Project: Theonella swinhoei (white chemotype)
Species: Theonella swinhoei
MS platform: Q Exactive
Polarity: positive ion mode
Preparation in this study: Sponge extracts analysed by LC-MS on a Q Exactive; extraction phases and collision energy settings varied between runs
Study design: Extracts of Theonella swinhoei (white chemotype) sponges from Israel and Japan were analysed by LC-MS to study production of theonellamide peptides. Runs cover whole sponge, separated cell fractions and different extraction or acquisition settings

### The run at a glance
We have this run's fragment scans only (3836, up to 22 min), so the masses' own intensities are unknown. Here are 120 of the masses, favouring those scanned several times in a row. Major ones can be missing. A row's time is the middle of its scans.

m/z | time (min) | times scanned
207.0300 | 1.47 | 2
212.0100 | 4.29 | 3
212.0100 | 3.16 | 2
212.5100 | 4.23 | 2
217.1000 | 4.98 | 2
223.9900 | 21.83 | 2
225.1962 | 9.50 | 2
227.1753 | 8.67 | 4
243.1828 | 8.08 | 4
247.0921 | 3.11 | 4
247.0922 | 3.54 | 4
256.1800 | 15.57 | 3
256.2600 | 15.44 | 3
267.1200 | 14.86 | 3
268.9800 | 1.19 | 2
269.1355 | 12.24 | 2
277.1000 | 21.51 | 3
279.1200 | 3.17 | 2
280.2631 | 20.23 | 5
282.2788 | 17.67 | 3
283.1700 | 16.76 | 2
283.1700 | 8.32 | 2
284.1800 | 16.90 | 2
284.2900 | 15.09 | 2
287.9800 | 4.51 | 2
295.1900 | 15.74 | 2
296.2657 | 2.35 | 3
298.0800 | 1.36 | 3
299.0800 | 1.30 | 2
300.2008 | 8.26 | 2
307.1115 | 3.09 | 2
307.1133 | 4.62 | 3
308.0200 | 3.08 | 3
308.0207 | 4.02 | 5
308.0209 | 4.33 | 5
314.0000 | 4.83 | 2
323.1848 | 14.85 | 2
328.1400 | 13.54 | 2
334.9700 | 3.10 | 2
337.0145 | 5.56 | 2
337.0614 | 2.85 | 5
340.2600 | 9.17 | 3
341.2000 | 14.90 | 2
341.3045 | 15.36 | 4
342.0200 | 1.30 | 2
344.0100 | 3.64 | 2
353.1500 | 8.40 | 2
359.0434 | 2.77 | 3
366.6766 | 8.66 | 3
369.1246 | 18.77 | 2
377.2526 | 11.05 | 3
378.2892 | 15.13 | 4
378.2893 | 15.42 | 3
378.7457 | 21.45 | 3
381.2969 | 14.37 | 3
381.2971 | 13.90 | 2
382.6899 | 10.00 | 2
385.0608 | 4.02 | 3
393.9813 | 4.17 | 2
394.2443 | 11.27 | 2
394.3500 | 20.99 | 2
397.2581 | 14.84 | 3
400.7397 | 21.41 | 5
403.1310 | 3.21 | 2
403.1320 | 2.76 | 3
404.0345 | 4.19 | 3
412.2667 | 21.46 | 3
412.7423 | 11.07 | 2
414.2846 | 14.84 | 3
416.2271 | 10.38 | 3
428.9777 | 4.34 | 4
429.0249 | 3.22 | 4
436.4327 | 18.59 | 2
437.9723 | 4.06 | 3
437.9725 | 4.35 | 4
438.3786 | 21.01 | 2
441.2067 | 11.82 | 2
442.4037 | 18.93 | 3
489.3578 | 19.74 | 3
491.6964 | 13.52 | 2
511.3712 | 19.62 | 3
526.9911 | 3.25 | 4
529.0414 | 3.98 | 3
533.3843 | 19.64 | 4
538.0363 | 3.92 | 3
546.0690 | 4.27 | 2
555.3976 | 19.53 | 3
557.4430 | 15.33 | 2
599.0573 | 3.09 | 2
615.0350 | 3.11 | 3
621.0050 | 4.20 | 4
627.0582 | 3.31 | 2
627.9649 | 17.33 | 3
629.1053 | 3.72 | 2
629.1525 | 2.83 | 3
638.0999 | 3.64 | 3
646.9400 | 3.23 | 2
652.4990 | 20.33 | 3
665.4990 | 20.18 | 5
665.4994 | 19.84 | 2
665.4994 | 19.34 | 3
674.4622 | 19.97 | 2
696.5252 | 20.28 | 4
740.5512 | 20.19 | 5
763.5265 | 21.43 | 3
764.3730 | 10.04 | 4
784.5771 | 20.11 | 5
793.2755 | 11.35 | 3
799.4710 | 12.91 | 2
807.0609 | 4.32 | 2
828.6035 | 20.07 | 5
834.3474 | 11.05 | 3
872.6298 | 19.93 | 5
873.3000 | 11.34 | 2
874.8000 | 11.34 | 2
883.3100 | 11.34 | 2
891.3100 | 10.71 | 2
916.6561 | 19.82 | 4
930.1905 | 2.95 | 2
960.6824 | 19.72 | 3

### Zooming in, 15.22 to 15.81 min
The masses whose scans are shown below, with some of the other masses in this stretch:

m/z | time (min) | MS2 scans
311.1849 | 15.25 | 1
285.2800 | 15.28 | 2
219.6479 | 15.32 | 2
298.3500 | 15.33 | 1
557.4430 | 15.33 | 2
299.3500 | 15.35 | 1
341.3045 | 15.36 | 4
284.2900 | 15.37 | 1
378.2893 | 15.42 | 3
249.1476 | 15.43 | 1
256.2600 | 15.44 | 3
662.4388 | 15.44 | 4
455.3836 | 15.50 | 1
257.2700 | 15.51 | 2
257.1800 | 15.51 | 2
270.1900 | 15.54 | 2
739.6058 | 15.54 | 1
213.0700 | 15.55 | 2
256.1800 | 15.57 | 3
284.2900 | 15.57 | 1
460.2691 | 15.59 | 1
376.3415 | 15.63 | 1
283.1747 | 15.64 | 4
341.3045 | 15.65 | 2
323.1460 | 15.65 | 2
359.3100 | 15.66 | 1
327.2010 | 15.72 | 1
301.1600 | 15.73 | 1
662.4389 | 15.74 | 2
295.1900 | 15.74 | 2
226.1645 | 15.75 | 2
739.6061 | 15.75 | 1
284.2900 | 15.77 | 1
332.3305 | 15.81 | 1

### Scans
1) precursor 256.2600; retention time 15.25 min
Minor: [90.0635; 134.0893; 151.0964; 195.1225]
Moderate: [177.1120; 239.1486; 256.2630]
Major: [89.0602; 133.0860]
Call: No confident formula. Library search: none.

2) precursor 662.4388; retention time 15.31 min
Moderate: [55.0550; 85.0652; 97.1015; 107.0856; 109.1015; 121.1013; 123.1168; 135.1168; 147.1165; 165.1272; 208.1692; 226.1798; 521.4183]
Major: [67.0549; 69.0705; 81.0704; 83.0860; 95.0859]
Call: Tentative composition C34H65NO9P+. Confidence 0.71.
Peak formulas, by exact mass:
- 165.1272: C11H17O+
- 147.1165: C11H15+
- 135.1168: C10H15+
- 123.1168: C9H15+
- 121.1013: C9H13+
- 109.1015: C8H13+
- 107.0856: C8H11+
- 97.1015: C7H13+
- 95.0859: C7H11+
- 85.0652: C5H9O+
- 83.0860: C6H11+
- 81.0704: C6H9+
- 69.0705: C5H9+
- 67.0549: C5H7+
- 55.0550: C4H7+

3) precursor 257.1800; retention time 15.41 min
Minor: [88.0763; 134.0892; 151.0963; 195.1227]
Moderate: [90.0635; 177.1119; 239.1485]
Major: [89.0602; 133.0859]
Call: No confident formula. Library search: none.

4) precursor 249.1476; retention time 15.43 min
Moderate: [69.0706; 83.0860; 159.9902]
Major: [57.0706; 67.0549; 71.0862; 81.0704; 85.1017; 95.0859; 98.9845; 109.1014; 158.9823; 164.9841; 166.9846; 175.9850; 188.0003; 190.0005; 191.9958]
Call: Tentative composition C15H21O3+. Much of the strong signal is not assigned to this ion.

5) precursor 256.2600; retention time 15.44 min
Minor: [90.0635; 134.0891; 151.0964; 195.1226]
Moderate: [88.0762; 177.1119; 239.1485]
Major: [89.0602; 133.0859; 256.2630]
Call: No confident formula. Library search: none.

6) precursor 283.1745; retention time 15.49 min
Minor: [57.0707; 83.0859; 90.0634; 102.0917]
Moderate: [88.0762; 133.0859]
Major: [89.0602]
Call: [M+H]+ of C12H26O7, probably Hexaethylene glycol, OCCOCCOCCOCCOCCOCCO. Confidence 0.83. Likely class: Organooxygen compounds.
Possible structures for C12H26O7 [M+H]+ (probability):
- Hexaethylene glycol, OCCOCCOCCOCCOCCOCCO 83%
- not listed 17%
Peak formulas, by exact mass:
- 133.0859: C6H13O3+
- 89.0602: C4H9O2+
- 57.0707: C4H9+

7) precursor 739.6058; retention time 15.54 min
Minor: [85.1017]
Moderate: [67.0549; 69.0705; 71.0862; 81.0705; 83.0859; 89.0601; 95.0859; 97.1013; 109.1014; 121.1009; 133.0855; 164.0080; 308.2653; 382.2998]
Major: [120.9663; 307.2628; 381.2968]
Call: Ion formula C42H84NaO8+; adduct and structure open. Confidence 0.94.
Peak formulas, by exact mass:
- 307.2628: C18H36NaO2+
- 121.1009: C9H13+
- 109.1014: C8H13+
- 97.1013: C7H13+
- 95.0859: C7H11+
- 85.1017: C6H13+
- 83.0859: C6H11+
- 81.0705: C6H9+
- 71.0862: C5H11+
- 69.0705: C5H9+
- 67.0549: C5H7+

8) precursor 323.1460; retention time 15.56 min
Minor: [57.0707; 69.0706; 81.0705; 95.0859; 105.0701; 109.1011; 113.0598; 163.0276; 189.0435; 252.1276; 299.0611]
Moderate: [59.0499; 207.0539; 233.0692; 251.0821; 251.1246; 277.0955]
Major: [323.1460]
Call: Small ions: 113.0598 C6H9O2+, 109.1011 C8H13+, 105.0701 C8H9+, 95.0859 C7H11+, 81.0705 C6H9+, 69.0706 C5H9+, 59.0499 C3H7O+. No confident formula. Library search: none.

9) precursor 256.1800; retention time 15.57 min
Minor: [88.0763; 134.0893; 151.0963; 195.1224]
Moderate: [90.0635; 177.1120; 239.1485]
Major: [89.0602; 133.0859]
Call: No confident formula. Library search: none.

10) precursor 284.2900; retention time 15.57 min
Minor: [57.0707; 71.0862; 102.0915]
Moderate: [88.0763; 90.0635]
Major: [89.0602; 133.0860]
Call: No confident formula. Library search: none.

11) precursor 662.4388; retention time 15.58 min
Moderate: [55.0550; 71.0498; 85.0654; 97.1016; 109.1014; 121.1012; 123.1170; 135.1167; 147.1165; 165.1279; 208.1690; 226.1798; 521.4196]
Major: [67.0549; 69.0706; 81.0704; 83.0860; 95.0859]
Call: Tentative composition C34H65NO9P+. Confidence 0.71.
Peak formulas, by exact mass:
- 165.1279: C11H17O+
- 147.1165: C11H15+
- 135.1167: C10H15+
- 123.1170: C9H15+
- 121.1012: C9H13+
- 109.1014: C8H13+
- 97.1016: C7H13+
- 95.0859: C7H11+
- 85.0654: C5H9O+
- 83.0860: C6H11+
- 81.0704: C6H9+
- 71.0498: C4H7O+
- 69.0706: C5H9+
- 67.0549: C5H7+
- 55.0550: C4H7+

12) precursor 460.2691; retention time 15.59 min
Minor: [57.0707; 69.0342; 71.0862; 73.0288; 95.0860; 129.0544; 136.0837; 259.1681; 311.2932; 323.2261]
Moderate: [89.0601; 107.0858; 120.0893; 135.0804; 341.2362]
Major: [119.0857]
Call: Small ions: 119.0857 C9H11+, 107.0858 C8H11+, 89.0601 C4H9O2+. No confident formula. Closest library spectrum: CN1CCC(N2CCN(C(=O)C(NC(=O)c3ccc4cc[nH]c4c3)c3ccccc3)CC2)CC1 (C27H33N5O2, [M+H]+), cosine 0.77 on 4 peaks; too weak to name it.

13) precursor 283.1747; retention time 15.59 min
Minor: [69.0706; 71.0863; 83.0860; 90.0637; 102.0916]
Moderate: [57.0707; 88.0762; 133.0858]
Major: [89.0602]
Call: [M+H]+ of C12H26O7, probably Hexaethylene glycol, OCCOCCOCCOCCOCCOCCO. Confidence 0.83.
Possible structures for C12H26O7 [M+H]+ (probability):
- Hexaethylene glycol, OCCOCCOCCOCCOCCOCCO 83%
- not listed 17%
Peak formulas, by exact mass:
- 133.0858: C6H13O3+
- 89.0602: C4H9O2+
- 57.0707: C4H9+

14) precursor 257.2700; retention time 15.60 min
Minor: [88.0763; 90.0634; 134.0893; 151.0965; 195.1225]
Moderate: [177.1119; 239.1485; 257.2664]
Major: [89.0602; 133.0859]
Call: No confident formula. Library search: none.

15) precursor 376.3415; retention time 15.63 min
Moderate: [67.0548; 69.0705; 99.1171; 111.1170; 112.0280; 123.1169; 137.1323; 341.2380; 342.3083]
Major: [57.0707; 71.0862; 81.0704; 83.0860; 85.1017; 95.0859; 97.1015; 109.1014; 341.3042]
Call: Likely the lipid MG 18:0 (C21H42O4, [M+NH4]+). Confidence 0.86.
Peak formulas, by exact mass:
- 137.1323: C10H17+
- 123.1169: C9H15+
- 111.1170: C8H15+
- 109.1014: C8H13+
- 99.1171: C7H15+
- 97.1015: C7H13+
- 95.0859: C7H11+
- 85.1017: C6H13+
- 83.0860: C6H11+
- 81.0704: C6H9+
- 71.0862: C5H11+
- 69.0705: C5H9+
- 67.0548: C5H7+
- 57.0707: C4H9+

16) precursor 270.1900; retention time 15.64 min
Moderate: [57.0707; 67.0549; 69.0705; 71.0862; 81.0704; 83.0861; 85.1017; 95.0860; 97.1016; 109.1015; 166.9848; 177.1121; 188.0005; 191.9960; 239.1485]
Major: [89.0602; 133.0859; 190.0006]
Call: Tentatively 2,5,8,11,14-Pentaoxahexadecan-16-ol, COCCOCCOCCOCCOCCO or a related isomer (C11H24O6, [M+NH4]+). Confidence 0.58.
Possible structures for C11H24O6 [M+NH4]+ (probability):
- 2,5,8,11,14-Pentaoxahexadecan-16-ol, COCCOCCOCCOCCOCCO 39%
- not listed 61%
Peak formulas, by exact mass:
- 177.1121: C8H17O4+
- 133.0859: C6H13O3+
- 109.1015: C8H13+
- 97.1016: C7H13+
- 95.0860: C7H11+
- 89.0602: C4H9O2+
- 85.1017: C6H13+
- 83.0861: C6H11+
- 81.0704: C6H9+
- 71.0862: C5H11+
- 69.0705: C5H9+
- 67.0549: C5H7+
- 57.0707: C4H9+

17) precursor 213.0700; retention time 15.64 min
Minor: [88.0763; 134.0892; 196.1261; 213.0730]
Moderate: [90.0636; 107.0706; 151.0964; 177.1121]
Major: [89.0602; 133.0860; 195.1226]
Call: No confident formula. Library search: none.

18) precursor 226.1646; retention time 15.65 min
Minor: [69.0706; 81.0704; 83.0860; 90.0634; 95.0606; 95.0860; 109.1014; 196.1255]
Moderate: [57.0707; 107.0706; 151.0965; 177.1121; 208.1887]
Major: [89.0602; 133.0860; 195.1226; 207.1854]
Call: Ion C9H24NO5+, likely [M+NH4]+ of C9H20O5; structure open. Confidence 0.98.
Possible structures for C9H20O5 [M+NH4]+ (probability):
- COCCOCCOCCOCCO 38%
- not listed 62%
Peak formulas, by exact mass:
- 195.1226: C8H19O5+ loss of CH5N
- 177.1121: C8H17O4+
- 151.0965: C6H15O4+ loss of C3H9NO
- 133.0860: C6H13O3+
- 107.0706: C4H11O3+
- 95.0860: C7H11+
- 89.0602: C4H9O2+
- 57.0707: C4H9+

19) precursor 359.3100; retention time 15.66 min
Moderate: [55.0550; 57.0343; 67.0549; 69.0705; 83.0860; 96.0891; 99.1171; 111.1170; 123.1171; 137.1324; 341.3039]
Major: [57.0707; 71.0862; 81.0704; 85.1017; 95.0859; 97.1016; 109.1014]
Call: Small ions: 123.1171 C9H15+, 111.1170 C8H15+, 109.1014 C8H13+, 99.1171 C7H15+, 97.1016 C7H13+, 95.0859 C7H11+, 85.1017 C6H13+, 83.0860 C6H11+, 81.0704 C6H9+, 71.0862 C5H11+, 69.0705 C5H9+, 67.0549 C5H7+. No confident formula. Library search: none.

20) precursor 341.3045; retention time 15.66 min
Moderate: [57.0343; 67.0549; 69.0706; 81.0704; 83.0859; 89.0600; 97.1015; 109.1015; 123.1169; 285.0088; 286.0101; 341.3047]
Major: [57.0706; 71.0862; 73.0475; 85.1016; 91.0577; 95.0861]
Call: A weak lead: MG 18:0, C21H42O4, [M+H-H2O]+. Confidence 0.56.
Peak formulas, by exact mass:
- 341.3047: C21H41O3+ (precursor)
- 123.1169: C9H15+
- 109.1015: C8H13+
- 97.1015: C7H13+
- 95.0861: C7H11+
- 85.1016: C6H13+
- 83.0859: C6H11+
- 81.0704: C6H9+
- 71.0862: C5H11+
- 69.0706: C5H9+
- 67.0549: C5H7+
- 57.0706: C4H9+
- 57.0343: C3H5O+

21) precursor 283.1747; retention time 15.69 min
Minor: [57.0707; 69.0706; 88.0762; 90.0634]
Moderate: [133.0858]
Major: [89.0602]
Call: Likely Hexaethylene glycol, OCCOCCOCCOCCOCCOCCO or a close isomer (C12H26O7, [M+H]+). Confidence 0.83.
Possible structures for C12H26O7 [M+H]+ (probability):
- Hexaethylene glycol, OCCOCCOCCOCCOCCOCCO 43%
- not listed 57%
Peak formulas, by exact mass:
- 133.0858: C6H13O3+
- 89.0602: C4H9O2+

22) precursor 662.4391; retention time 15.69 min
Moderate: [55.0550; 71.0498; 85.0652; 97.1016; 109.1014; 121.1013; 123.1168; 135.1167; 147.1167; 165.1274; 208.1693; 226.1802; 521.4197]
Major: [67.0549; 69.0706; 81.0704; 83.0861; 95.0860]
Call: Ion C34H65NO9P+, likely [M+H]+ of C34H64NO9P; structure open. Confidence 0.71.
Peak formulas, by exact mass:
- 226.1802: C13H24NO2+
- 165.1274: C11H17O+
- 147.1167: C11H15+
- 135.1167: C10H15+
- 123.1168: C9H15+
- 121.1013: C9H13+
- 109.1014: C8H13+
- 97.1016: C7H13+
- 95.0860: C7H11+
- 85.0652: C5H9O+
- 83.0861: C6H11+
- 81.0704: C6H9+
- 71.0498: C4H7O+
- 69.0706: C5H9+
- 67.0549: C5H7+
- 55.0550: C4H7+

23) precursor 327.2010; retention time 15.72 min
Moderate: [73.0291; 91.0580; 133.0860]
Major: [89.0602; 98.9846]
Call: Ion formula C14H31O8+; adduct and structure open. Much of the strong signal is not assigned to this ion.

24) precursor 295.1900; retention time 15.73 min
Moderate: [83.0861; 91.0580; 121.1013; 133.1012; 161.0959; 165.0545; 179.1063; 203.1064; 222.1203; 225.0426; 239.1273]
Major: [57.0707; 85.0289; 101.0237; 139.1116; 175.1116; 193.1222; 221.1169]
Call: Ion C17H27O4+, likely [M+H]+ of C17H26O4; structure open. Confidence 0.86.
Peak formulas, by exact mass:
- 193.1222: C12H17O2+
- 179.1063: C11H15O2+
- 175.1116: C12H15O+
- 165.0545: C9H9O3+
- 161.0959: C11H13O+
- 139.1116: C9H15O+
- 133.1012: C10H13+
- 121.1013: C9H13+
- 101.0237: C4H5O3+
- 85.0289: C4H5O2+
- 83.0861: C6H11+
- 57.0707: C4H9+

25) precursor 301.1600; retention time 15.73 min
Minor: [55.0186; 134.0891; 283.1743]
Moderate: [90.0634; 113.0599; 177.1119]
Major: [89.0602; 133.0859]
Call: Small ions: 113.0599 C6H9O2+, 89.0602 C4H9O2+. Candidate ion formulas, none certain: C10H25N2O8+, score 0.15. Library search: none.

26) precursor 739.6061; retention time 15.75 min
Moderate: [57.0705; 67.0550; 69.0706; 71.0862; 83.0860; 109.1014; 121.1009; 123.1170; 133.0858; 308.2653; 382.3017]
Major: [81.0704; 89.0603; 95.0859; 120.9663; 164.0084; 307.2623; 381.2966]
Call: Ion formula C42H84NaO8+; adduct and structure open. Confidence 0.94.
Peak formulas, by exact mass:
- 307.2623: C18H36NaO2+
- 123.1170: C9H15+
- 121.1009: C9H13+
- 109.1014: C8H13+
- 95.0859: C7H11+
- 83.0860: C6H11+
- 81.0704: C6H9+
- 71.0862: C5H11+
- 69.0706: C5H9+
- 67.0550: C5H7+
- 57.0705: C4H9+

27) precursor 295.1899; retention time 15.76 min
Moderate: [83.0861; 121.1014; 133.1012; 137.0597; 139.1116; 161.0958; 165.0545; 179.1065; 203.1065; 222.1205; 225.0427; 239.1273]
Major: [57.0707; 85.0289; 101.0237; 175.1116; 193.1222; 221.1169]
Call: Ion C17H27O4+, likely [M+H]+ of C17H26O4; structure open. Confidence 0.87.
Peak formulas, by exact mass:
- 193.1222: C12H17O2+
- 179.1065: C11H15O2+
- 175.1116: C12H15O+
- 165.0545: C9H9O3+
- 161.0958: C11H13O+
- 139.1116: C9H15O+
- 137.0597: C8H9O2+
- 133.1012: C10H13+
- 121.1014: C9H13+
- 101.0237: C4H5O3+
- 85.0289: C4H5O2+
- 83.0861: C6H11+
- 57.0707: C4H9+

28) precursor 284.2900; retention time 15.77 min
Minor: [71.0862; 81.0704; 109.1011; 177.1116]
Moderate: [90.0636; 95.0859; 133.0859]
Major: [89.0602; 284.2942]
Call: No confident formula. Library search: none.

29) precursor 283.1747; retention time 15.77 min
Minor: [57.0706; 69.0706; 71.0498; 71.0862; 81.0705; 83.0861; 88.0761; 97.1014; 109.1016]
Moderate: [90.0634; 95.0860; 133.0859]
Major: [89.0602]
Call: Likely Hexaethylene glycol, OCCOCCOCCOCCOCCOCCO or a close isomer (C12H26O7, [M+H]+). Confidence 0.83.
Possible structures for C12H26O7 [M+H]+ (probability):
- Hexaethylene glycol, OCCOCCOCCOCCOCCOCCO 43%
- not listed 57%
Peak formulas, by exact mass:
- 133.0859: C6H13O3+
- 95.0860: C7H11+
- 89.0602: C4H9O2+
- 69.0706: C5H9+
- 57.0706: C4H9+

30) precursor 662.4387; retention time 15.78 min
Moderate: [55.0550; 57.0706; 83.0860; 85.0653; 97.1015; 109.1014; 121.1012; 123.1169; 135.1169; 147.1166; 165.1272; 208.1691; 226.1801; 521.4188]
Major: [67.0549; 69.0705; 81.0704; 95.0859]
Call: Ion C34H65NO9P+, likely [M+H]+ of C34H64NO9P; structure open. Confidence 0.71.
Peak formulas, by exact mass:
- 226.1801: C13H24NO2+
- 165.1272: C11H17O+
- 147.1166: C11H15+
- 135.1169: C10H15+
- 123.1169: C9H15+
- 121.1012: C9H13+
- 109.1014: C8H13+
- 97.1015: C7H13+
- 95.0859: C7H11+
- 85.0653: C5H9O+
- 83.0860: C6H11+
- 81.0704: C6H9+
- 69.0705: C5H9+
- 67.0549: C5H7+
- 57.0706: C4H9+
- 55.0550: C4H7+

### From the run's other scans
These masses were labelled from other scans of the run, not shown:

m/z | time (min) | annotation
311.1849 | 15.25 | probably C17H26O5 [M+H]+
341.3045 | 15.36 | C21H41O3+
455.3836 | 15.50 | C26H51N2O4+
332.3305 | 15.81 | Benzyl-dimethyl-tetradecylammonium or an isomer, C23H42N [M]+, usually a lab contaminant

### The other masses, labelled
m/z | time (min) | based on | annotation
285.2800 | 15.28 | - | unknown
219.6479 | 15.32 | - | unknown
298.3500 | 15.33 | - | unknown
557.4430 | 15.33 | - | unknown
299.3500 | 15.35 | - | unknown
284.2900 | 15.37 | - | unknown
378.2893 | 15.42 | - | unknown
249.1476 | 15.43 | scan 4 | tentatively C15H21O3+ (the spectrum may be mixed)
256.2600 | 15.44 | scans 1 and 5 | unknown
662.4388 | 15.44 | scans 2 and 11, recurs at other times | tentatively C34H65NO9P+ (perhaps background, or a peak's tail)
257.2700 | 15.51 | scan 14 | unknown
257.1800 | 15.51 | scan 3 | unknown
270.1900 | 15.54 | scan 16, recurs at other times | tentatively 2,5,8,11,14-Pentaoxahexadecan-16-ol or an isomer, C11H24O6 [M+NH4]+, usually a lab contaminant (perhaps background, or a peak's tail)
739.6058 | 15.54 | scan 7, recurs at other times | C42H84NaO8+ (perhaps background, or a peak's tail)
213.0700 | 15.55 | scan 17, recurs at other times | unknown (perhaps background, or a peak's tail)
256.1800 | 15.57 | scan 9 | unknown
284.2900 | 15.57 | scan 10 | unknown
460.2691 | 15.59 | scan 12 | unknown
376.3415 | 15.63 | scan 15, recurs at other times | likely MG 18:0, C21H42O4 [M+NH4]+ (perhaps background, or a peak's tail)
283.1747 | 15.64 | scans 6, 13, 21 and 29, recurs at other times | likely Hexaethylene glycol, C12H26O7 [M+H]+, usually a lab contaminant (perhaps background, or a peak's tail)
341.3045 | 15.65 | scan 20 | tentatively MG 18:0, C21H42O4 [M+H-H2O]+
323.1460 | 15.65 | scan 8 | unknown
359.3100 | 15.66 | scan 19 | unknown
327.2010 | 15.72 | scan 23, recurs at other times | probably C14H31O8+ (the spectrum may be mixed) (perhaps background, or a peak's tail)
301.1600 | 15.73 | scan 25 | unknown
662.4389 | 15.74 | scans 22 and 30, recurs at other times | probably C34H64NO9P [M+H]+ (perhaps background, or a peak's tail)
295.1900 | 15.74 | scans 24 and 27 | probably C17H26O4 [M+H]+
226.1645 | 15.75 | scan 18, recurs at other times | probably C9H20O5 [M+NH4]+ (perhaps background, or a peak's tail)
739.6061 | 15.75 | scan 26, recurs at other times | C42H84NaO8+ (perhaps background, or a peak's tail)
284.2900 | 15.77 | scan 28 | unknown